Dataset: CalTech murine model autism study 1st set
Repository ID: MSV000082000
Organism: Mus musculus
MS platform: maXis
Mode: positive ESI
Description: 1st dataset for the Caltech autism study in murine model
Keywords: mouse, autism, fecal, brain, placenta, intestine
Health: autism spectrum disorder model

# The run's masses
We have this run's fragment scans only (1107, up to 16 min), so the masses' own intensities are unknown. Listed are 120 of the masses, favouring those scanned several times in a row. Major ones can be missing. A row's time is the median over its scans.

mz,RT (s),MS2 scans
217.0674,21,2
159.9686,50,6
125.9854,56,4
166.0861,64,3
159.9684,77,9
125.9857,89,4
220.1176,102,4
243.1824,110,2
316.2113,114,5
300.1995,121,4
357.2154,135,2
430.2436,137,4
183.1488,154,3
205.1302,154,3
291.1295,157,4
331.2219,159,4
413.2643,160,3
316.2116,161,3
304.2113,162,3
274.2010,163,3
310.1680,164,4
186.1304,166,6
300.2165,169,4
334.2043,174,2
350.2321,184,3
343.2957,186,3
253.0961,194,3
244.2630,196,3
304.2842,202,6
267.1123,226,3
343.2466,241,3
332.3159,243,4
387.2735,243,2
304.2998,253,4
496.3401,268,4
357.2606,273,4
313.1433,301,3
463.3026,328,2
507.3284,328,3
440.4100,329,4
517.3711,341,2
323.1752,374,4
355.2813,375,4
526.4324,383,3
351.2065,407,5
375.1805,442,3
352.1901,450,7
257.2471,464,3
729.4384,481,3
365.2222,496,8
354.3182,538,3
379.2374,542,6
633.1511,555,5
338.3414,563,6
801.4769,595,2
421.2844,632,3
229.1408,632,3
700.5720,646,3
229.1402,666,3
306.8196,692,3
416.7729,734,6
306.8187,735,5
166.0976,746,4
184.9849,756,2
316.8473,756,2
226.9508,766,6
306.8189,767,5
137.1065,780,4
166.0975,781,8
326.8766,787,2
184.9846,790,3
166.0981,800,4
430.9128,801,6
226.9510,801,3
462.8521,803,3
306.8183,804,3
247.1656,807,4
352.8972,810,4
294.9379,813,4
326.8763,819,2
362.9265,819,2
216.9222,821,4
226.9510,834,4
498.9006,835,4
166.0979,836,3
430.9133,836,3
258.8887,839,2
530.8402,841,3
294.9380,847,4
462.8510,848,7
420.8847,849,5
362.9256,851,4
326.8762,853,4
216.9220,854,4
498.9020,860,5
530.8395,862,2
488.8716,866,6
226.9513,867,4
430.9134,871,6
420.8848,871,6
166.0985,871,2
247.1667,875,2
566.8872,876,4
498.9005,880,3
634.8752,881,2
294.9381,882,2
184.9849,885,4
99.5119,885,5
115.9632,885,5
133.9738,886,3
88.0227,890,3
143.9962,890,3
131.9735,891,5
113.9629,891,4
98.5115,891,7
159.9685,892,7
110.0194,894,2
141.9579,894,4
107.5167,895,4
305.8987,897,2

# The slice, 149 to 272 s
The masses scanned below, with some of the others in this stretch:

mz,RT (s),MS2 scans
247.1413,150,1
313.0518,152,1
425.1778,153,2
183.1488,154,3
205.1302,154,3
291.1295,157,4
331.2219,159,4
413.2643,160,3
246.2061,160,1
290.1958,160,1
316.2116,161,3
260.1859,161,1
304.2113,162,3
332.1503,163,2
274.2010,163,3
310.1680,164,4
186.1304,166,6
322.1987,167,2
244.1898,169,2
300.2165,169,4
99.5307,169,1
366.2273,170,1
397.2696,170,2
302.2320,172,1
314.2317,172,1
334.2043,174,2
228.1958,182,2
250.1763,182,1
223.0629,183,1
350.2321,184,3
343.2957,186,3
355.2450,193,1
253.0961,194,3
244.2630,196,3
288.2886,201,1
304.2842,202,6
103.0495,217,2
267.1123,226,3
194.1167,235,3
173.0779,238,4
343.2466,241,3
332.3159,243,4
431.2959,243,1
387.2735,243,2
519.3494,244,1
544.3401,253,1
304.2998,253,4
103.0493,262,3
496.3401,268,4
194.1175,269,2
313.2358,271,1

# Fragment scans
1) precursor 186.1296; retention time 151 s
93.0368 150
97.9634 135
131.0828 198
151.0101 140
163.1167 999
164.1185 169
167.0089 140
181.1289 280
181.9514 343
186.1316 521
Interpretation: No confident formula. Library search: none.

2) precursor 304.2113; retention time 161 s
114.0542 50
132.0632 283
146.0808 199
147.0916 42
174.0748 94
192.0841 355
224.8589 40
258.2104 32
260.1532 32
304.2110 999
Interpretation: No confident formula. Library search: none.

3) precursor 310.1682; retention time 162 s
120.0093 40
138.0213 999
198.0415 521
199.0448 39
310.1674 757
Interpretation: Tentative formulas, best first: C13H28NO5S+ 0.21; C16H25ClN3O+ 0.10. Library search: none.

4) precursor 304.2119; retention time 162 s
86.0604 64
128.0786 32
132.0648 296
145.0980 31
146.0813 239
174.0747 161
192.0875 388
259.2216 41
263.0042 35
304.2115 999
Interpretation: No confident formula. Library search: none.

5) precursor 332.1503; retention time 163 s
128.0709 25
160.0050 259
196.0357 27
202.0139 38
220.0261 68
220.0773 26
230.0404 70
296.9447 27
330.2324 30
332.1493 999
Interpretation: No confident formula. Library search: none.

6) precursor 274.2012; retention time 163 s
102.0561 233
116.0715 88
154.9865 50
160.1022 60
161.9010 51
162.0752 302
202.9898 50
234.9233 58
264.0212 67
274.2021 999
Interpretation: C14H28NO4+; most likely C14H27NO4 as [M+H]+. No structure assigned.

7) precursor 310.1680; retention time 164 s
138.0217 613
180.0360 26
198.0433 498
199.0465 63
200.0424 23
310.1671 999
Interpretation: Tentative formulas, best first: C13H28NO5S+ 0.25. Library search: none.

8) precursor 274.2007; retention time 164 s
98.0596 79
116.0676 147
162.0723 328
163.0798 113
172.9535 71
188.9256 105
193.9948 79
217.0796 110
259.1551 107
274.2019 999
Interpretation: C14H28NO4+; most likely C14H27NO4 as [M+H]+. No structure assigned.

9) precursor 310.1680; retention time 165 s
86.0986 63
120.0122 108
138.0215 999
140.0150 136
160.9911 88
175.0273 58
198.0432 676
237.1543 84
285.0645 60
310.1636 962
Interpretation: Tentative formulas, best first: C13H28NO5S+ 0.20. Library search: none.

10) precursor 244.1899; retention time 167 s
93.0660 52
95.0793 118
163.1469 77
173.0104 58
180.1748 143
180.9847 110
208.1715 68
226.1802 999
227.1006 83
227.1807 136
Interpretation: C13H26NO3+; most likely C13H25NO3 as [M+H]+. No structure assigned. This scan alone may not settle the call.
Ranked candidates for C13H25NO3 [M+H]+: 0.13 N-Undecanoylglycine, CCCCCCCCCCC(=O)NCC(=O)O; 0.87 none of these
Annotated peaks: 163.1469 = C12H19+; 180.1748 = C12H22N+ (CH2O2 + H2O lost); 226.1802 = C13H24NO2+ (H2O lost)

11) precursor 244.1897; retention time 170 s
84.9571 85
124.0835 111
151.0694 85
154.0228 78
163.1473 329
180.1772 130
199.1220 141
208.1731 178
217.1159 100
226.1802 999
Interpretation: C13H26NO3+; most likely C13H25NO3 as [M+H]+. No structure assigned.
Ranked candidates for C13H25NO3 [M+H]+: 0.14 N-Undecanoylglycine, CCCCCCCCCCC(=O)NCC(=O)O; 0.86 none of these
Annotated peaks: 163.1473 = C12H19+; 226.1802 = C13H24NO2+ (H2O lost)

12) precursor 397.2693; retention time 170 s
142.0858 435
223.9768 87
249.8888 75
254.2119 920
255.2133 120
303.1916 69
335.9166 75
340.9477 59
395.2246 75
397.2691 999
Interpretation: Best ion formula, uncertain: C21H37N2O5+.
Annotated peaks: 142.0858 = C7H12NO2+; 254.2119 = C15H28NO2+ (C6H9NO3 lost); 303.1916 = C14H27N2O5+ (C7H10 lost); 397.2691 = C21H37N2O5+ precursor

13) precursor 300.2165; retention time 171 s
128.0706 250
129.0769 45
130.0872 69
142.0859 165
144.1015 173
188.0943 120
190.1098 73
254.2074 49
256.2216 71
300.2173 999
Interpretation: Best ion formula, uncertain: C16H30NO4+. This scan alone may not settle the call.
Ranked candidates for C16H29NO4 [M+H]+: 0.05 4-(2-ethylhexoxy)-4-oxo-2-pyrrolidin-1-ylbutanoic acid, CCCCC(CC)COC(=O)CC(C(=O)O)N1CCCC1; 0.03 4-octan-3-yloxy-4-oxo-3-pyrrolidin-1-ylbutanoic acid, CCCCCC(CC)OC(=O)C(CC(=O)O)N1CCCC1; 0.03 ditert-butyl 2-pyrrolidin-1-ylbutanedioate, CC(C)(C)OC(=O)CC(C(=O)OC(C)(C)C)N1CCCC1; 0.89 none of these
Annotated peaks: 128.0706 = C6H10NO2+ (C10H20O2 lost); 142.0859 = C7H12NO2+ (C9H18O2 lost); 144.1015 = C7H14NO2+ (C9H16O2 lost); 300.2173 = C16H30NO4+ precursor

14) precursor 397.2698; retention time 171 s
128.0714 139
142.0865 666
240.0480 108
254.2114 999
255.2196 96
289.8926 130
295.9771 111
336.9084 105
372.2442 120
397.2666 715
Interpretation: Best ion formula, uncertain: C21H37N2O5+.
Annotated peaks: 142.0865 = C7H12NO2+; 254.2114 = C15H28NO2+ (C6H9NO3 lost); 397.2666 = C21H37N2O5+ precursor

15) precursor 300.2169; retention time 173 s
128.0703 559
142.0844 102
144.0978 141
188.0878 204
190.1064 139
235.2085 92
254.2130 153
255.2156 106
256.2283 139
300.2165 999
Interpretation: C16H30NO4+; most likely C16H29NO4 as [M+H]+. No structure assigned.

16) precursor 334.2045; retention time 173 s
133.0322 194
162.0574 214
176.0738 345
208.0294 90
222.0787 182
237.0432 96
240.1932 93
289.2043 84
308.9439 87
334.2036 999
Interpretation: Ion formula C16H32NO4S+; adduct and structure open. This scan alone may not settle the call.

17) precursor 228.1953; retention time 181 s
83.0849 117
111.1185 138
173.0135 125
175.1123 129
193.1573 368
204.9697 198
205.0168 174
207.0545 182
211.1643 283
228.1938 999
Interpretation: Ion formula C13H26NO2+; adduct and structure open. Some main peaks are unassigned, so the spectrum may be mixed.

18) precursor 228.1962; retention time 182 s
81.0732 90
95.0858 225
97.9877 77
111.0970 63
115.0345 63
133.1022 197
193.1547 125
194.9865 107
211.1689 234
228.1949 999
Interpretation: Ion formula C13H26NO2+; adduct and structure open.

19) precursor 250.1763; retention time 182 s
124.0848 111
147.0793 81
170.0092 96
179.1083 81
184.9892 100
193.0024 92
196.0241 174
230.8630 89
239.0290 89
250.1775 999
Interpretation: Ion formula C13H25NNaO2+; adduct and structure open. This ion alone may not settle the call.

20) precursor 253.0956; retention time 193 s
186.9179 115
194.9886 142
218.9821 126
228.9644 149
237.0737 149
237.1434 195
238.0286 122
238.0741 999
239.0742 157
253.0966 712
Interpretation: Tentative formulas, best first: C15H13N2O2+ 0.60. Top candidate: [M+H]+ of C15H12N2O2. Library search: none.

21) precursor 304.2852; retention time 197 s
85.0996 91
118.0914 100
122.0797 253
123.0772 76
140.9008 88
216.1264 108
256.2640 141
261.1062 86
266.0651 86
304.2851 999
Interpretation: Best ion formula, uncertain: C17H38NO3+.

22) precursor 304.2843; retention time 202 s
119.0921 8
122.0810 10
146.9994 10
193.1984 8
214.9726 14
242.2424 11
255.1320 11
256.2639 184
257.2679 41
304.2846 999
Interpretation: Best ion formula, uncertain: C17H38NO3+. This scan alone may not settle the call.
Annotated peaks: 122.0810 = C4H12NO3+ (C13H26 lost); 256.2639 = C16H34NO+ (CH4O2 lost); 304.2846 = C17H38NO3+ precursor

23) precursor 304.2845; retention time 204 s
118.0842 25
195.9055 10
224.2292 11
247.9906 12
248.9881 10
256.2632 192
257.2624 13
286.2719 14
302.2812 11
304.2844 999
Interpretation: Best ion formula, uncertain: C17H38NO3+. This scan alone may not settle the call.
Annotated peaks: 256.2632 = C16H34NO+ (CH4O2 lost); 286.2719 = C17H36NO2+ (H2O lost); 304.2844 = C17H38NO3+ precursor

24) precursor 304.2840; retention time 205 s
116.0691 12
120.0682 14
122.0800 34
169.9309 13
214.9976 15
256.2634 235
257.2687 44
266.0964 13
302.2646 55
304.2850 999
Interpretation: C17H38NO3+; most likely C17H37NO3 as [M+H]+. No structure assigned.
Annotated peaks: 116.0691 = C5H10NO2+; 122.0800 = C4H12NO3+ (C13H26 lost); 256.2634 = C16H34NO+ (CH4O2 lost); 304.2850 = C17H38NO3+ precursor

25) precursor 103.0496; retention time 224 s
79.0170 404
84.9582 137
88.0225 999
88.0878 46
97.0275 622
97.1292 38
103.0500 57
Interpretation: Best ion formula, uncertain: C3H7N2O2+. This scan alone may not settle the call. Some main peaks are unassigned, so the spectrum may be mixed.

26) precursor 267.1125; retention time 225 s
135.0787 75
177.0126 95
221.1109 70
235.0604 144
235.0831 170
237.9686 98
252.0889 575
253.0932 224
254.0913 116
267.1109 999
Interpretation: C16H15N2O2+; most likely C16H14N2O2 as [M+H]+. No structure assigned.

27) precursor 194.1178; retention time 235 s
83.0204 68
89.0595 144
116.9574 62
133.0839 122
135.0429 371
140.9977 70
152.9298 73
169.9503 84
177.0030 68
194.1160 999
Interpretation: Best ion formula, uncertain: C11H16NO2+.

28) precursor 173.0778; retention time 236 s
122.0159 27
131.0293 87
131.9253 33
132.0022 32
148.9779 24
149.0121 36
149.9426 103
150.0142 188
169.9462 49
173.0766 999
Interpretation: Best ion formula, uncertain: C6H14NaO4+. This spectrum alone may not be enough to confirm it.

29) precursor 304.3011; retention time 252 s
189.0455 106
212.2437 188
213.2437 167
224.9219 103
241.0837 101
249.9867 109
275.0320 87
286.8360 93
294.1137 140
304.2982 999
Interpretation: Ion formula C21H38N+; adduct and structure open. This scan alone may not settle the call.

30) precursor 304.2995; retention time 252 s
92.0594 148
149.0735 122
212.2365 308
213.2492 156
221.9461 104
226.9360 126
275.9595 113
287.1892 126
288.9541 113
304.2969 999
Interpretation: Ion formula C21H38N+; adduct and structure open.

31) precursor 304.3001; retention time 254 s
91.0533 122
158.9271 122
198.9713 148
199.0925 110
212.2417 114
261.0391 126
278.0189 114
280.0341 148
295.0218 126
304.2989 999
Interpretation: Best ion formula, uncertain: C21H38N+.

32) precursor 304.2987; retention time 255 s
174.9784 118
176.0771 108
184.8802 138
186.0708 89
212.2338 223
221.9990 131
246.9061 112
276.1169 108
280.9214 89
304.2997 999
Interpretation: Best ion formula, uncertain: C21H38N+.

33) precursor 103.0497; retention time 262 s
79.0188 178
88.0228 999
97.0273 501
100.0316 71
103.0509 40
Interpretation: Best ion formula, uncertain: C3H7N2O2+. This scan alone may not settle the call. Some main peaks are unassigned, so the spectrum may be mixed.

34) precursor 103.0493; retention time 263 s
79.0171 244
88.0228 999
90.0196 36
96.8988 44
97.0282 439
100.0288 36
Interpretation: Best ion formula, uncertain: C3H7N2O2+. This scan alone may not settle the call. Some main peaks are unassigned, so the spectrum may be mixed.

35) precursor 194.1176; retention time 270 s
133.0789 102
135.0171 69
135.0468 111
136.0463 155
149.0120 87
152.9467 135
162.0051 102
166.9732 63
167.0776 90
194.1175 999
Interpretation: Best ion formula, uncertain: C11H16NO2+.

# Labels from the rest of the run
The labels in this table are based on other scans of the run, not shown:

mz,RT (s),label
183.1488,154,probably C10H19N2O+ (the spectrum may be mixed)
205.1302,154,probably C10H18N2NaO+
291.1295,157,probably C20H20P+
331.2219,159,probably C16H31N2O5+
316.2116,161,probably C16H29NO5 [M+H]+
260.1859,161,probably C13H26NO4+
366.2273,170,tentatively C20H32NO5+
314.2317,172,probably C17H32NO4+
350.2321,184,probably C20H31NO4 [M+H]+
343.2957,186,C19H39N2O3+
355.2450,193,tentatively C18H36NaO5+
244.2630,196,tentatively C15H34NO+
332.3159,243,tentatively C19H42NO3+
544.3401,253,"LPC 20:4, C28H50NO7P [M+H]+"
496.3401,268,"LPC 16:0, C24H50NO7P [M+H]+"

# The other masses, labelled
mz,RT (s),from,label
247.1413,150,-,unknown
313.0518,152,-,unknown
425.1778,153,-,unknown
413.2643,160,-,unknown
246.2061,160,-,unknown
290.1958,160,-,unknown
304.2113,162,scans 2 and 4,unknown
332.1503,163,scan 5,unknown
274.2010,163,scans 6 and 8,probably C14H27NO4 [M+H]+
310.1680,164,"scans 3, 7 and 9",unknown
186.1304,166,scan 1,unknown
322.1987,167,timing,probably [M+Na]+ of the molecule that gives 300.2165 (C16H29NO4)
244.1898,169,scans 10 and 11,probably C13H25NO3 [M+H]+
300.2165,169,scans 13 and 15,probably C16H29NO4 [M+H]+
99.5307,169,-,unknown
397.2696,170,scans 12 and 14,tentatively C21H37N2O5+
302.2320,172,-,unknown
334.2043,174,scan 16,probably C16H32NO4S+
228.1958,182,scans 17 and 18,probably C13H26NO2+ (the spectrum may be mixed)
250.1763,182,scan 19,probably C13H25NNaO2+
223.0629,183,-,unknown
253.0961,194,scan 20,unknown
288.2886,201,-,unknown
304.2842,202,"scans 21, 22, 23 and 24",probably C17H37NO3 [M+H]+
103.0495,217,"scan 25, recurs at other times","tentatively C3H7N2O2+ (the spectrum may be mixed) (perhaps background, or a peak's tail)"
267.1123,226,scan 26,probably C16H14N2O2 [M+H]+
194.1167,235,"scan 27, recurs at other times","tentatively C11H16NO2+ (perhaps background, or a peak's tail)"
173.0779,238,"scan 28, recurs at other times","tentatively C6H14NaO4+ (perhaps background, or a peak's tail)"
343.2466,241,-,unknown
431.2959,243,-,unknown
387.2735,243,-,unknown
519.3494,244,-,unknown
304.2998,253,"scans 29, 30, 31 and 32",probably C21H38N+
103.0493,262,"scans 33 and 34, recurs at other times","tentatively C3H7N2O2+ (the spectrum may be mixed) (perhaps background, or a peak's tail)"
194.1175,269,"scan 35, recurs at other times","tentatively C11H16NO2+ (perhaps background, or a peak's tail)"
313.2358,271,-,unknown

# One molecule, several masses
- At 169 s, 2 masses probably come from one molecule, C16H29NO4: 300.2165 [M+H]+ and 322.1987 [M+Na]+.